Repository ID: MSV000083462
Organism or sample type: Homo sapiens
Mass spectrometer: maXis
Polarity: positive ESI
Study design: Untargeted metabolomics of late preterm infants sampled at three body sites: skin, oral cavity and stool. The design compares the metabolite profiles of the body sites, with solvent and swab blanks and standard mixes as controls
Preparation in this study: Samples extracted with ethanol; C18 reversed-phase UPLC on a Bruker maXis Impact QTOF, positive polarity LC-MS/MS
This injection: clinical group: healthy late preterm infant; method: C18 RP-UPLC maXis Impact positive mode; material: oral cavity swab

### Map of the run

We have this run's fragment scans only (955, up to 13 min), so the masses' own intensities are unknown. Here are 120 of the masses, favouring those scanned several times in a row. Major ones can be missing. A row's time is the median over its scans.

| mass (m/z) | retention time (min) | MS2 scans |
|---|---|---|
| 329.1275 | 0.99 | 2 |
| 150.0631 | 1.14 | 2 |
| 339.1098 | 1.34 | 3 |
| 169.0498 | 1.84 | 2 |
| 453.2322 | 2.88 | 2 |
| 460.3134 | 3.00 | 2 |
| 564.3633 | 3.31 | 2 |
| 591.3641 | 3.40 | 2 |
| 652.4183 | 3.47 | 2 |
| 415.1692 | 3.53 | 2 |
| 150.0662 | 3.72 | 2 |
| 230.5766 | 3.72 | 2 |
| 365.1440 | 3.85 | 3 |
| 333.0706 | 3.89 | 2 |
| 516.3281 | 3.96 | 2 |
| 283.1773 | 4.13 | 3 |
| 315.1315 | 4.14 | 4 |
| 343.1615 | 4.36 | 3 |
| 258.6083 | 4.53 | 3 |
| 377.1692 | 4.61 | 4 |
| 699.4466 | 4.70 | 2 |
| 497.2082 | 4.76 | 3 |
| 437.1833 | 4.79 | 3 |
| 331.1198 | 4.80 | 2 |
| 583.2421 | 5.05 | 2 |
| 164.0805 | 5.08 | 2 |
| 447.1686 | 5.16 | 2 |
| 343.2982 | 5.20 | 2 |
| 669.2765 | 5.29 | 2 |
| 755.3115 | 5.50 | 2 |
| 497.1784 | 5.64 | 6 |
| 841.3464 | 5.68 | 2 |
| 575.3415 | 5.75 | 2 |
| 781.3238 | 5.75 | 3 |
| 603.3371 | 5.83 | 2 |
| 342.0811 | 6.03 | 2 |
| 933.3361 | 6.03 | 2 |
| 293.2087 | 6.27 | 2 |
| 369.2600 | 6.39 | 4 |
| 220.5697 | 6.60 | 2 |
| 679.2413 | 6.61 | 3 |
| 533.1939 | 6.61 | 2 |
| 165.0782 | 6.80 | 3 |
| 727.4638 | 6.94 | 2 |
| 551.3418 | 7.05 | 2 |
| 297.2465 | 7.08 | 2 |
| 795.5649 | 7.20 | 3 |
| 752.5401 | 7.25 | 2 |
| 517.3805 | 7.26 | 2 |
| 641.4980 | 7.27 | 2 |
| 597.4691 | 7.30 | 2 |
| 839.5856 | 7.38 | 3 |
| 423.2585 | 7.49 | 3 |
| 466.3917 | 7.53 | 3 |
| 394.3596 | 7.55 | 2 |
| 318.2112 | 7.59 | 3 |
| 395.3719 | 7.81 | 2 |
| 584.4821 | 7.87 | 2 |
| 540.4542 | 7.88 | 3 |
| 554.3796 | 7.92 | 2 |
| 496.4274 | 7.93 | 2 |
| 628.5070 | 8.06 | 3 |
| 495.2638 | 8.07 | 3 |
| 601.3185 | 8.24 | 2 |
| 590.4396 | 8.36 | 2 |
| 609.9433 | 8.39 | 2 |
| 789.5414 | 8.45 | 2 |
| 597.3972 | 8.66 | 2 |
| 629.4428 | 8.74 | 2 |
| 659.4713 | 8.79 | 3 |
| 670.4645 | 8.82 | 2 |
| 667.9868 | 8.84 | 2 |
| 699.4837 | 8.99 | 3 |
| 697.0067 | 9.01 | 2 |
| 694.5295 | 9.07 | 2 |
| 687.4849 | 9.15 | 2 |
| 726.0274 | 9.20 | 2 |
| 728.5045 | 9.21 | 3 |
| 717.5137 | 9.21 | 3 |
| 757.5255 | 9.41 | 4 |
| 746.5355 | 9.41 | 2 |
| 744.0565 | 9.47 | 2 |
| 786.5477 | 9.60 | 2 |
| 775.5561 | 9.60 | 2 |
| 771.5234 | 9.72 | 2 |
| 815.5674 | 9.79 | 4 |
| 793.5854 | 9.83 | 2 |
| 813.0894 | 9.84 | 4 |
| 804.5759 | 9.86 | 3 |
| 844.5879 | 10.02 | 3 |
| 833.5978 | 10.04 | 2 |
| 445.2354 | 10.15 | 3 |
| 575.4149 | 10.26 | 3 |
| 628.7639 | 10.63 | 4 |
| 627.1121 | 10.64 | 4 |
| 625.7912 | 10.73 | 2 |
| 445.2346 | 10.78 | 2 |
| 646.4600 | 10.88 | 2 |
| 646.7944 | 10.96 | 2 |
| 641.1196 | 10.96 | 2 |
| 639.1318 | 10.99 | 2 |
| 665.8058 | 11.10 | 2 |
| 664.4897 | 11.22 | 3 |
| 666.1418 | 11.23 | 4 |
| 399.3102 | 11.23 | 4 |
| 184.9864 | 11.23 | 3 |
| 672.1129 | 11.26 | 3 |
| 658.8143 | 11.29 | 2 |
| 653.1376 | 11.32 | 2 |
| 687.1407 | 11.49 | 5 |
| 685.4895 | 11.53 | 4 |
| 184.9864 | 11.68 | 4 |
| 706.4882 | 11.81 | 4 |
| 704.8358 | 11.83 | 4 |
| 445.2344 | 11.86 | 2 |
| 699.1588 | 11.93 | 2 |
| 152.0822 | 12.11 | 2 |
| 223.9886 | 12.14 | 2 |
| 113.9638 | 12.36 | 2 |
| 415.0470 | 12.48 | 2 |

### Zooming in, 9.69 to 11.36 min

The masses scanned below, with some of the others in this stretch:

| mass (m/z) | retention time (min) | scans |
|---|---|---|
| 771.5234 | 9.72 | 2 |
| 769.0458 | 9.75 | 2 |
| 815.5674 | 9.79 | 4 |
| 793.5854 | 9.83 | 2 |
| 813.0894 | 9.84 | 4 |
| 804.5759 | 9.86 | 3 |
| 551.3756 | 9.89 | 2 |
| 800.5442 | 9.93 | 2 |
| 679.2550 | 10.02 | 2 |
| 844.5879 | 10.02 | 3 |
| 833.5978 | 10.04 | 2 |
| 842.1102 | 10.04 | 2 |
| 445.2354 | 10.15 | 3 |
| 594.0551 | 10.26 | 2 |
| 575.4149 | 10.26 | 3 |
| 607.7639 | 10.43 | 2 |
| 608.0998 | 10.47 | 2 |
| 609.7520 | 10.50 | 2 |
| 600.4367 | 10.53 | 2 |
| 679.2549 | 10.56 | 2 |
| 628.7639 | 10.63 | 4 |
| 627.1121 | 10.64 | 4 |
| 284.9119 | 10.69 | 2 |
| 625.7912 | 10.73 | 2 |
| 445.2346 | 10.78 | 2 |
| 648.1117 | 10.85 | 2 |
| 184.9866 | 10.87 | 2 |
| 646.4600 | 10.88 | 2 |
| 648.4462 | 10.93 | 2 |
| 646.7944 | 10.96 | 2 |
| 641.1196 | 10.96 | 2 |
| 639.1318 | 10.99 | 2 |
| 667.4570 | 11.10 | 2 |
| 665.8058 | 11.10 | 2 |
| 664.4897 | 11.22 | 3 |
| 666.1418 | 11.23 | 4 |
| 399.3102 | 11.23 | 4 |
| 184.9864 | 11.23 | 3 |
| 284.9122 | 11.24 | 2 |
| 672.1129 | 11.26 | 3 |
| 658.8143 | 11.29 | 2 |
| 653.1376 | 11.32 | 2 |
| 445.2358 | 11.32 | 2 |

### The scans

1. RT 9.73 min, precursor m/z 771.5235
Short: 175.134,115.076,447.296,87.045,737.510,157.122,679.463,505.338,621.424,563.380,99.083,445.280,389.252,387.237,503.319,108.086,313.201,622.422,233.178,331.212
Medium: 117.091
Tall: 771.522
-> Fragments with one fitting formula: 87.045 C4H7O2+. Formula: undetermined. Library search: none.

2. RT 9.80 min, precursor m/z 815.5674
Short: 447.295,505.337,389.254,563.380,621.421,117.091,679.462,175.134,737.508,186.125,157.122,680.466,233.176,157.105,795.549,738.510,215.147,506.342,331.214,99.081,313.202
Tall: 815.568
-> Best ion formula, uncertain: C46H81NaO8P+. Another ion of the same compound would help confirm this. (p = 0.58).
Annotated peaks:
  99.081 C6H11O+
  117.091 C6H13O2+
  157.122 C9H17O2+
  175.134 C9H19O3+
  233.176 C12H25O4+
  505.337 C28H51NaO4P+
  563.380 C31H57NaO5P+
  737.508 C40H75NaO8P+
  815.568 C46H81NaO8P+ precursor

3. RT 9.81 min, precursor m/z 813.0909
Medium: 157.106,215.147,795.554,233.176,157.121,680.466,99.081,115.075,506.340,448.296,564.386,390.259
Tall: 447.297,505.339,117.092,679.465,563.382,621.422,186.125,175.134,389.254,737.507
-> Formula: undetermined. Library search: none.

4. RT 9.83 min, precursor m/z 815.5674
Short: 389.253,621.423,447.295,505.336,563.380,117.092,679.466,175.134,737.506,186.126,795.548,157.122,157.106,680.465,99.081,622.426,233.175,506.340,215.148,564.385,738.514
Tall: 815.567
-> Best ion formula, uncertain: C46H81NaO8P+. Another ion of the same compound would help confirm this. (p = 0.84).
Annotated peaks:
  99.081 C6H11O+
  117.092 C6H13O2+
  157.122 C9H17O2+
  175.134 C9H19O3+
  233.175 C12H25O4+
  563.380 C31H57NaO5P+
  737.506 C40H75NaO8P+
  815.567 C46H81NaO8P+ precursor

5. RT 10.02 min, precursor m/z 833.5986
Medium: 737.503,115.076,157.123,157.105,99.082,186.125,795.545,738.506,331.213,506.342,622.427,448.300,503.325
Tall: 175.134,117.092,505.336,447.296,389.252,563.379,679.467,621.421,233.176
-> Formula: undetermined. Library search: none.

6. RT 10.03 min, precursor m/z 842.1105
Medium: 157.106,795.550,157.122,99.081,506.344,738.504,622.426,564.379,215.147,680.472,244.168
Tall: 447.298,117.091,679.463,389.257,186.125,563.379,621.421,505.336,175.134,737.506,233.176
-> Formula: undetermined. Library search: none.

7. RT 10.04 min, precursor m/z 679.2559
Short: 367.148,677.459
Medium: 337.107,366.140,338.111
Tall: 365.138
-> Tentative formulas, best first: C40H39O10+ 0.16. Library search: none.

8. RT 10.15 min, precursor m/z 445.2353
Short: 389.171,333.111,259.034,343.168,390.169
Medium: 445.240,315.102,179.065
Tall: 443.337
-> Best ion formula, uncertain: C20H39NaO7P+. Another ion of the same compound would help confirm this. Much of the strong signal is not assigned to this ion.

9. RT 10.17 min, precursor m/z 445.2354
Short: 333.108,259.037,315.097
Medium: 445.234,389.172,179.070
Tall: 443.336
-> Best ion formula, uncertain: C20H39NaO7P+. This scan alone may not settle the call. Much of the strong signal is not assigned to this ion.

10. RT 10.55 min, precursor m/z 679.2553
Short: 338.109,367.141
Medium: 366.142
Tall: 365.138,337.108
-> Tentative formulas, best first: C40H39O10+ 0.15. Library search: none.

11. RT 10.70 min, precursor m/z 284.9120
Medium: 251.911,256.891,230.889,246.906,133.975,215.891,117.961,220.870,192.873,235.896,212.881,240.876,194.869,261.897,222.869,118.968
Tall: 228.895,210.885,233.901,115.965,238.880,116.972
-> Reads as inorganic or metal-containing ion. (p = 0.80)

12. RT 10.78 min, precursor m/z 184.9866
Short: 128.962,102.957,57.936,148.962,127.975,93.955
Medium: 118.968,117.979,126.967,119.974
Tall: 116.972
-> Reads as inorganic or metal-containing ion. (p = 0.80)

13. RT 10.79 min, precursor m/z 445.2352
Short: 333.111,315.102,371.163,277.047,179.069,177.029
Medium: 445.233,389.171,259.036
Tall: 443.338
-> Best ion formula, uncertain: C20H39NaO7P+. Much of the strong signal is not assigned to this ion.

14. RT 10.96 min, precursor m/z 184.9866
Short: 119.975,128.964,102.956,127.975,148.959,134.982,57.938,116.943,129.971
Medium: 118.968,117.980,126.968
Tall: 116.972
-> Reads as inorganic or metal-containing ion. (p = 0.80)

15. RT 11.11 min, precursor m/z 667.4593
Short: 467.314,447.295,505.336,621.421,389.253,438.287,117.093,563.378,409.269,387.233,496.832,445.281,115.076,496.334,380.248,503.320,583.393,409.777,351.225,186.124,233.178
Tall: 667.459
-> Precursor loses C2H6O to 621.421. Formula: undetermined. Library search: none.

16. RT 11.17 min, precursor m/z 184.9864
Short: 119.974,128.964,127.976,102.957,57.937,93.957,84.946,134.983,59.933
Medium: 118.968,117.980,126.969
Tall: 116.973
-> Reads as inorganic or metal-containing ion. (p = 0.80)

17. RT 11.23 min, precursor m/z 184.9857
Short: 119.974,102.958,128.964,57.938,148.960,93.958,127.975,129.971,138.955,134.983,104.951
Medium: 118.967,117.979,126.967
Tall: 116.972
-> Reads as inorganic or metal-containing ion. (p = 0.80)

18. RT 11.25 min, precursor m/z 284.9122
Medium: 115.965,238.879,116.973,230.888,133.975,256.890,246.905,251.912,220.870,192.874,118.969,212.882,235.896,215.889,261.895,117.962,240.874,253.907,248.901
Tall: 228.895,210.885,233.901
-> Reads as inorganic or metal-containing ion. (p = 0.80)

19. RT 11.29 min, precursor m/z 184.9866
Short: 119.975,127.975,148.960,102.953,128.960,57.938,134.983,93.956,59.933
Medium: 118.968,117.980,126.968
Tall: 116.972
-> Reads as inorganic or metal-containing ion. (p = 0.80)

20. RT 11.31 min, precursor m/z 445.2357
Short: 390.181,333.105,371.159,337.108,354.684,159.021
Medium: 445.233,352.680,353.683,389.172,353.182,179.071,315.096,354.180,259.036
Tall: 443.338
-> Best ion formula, uncertain: C20H39NaO7P+. Much of the strong signal is not assigned to this ion.

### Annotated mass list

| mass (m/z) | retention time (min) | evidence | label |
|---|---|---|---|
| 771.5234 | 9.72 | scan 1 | no label |
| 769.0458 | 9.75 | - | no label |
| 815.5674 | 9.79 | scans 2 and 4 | tentatively C46H81NaO8P+ |
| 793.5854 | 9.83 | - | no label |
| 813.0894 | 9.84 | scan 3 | no label |
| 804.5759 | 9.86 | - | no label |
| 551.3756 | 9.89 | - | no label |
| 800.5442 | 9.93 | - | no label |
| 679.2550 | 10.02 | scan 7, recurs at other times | no label (perhaps background, or a peak's tail) |
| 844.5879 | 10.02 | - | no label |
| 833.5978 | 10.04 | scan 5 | no label |
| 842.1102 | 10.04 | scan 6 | no label |
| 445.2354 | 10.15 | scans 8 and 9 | tentatively C20H39NaO7P+ (the spectrum may be mixed) |
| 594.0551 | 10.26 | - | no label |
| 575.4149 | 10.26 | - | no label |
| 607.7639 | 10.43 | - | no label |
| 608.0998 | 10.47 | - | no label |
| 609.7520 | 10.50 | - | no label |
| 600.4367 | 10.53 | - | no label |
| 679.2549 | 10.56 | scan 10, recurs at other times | no label (perhaps background, or a peak's tail) |
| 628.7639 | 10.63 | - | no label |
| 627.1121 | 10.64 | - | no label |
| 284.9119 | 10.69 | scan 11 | probably an inorganic or metal-containing ion |
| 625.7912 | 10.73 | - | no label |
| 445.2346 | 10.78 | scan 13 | tentatively C20H39NaO7P+ (the spectrum may be mixed) |
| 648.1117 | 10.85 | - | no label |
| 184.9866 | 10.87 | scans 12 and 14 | probably an inorganic or metal-containing ion |
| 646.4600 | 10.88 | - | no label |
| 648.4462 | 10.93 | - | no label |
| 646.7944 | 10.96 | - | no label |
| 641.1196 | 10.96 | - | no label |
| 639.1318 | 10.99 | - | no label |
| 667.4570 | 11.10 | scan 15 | no label |
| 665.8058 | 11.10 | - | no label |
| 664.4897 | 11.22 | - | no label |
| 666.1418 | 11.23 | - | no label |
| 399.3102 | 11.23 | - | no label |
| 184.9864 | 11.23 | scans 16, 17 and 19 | probably an inorganic or metal-containing ion |
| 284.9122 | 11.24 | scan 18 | probably an inorganic or metal-containing ion |
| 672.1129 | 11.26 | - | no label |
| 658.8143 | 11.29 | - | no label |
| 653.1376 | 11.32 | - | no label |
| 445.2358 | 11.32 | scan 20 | tentatively C20H39NaO7P+ (the spectrum may be mixed) |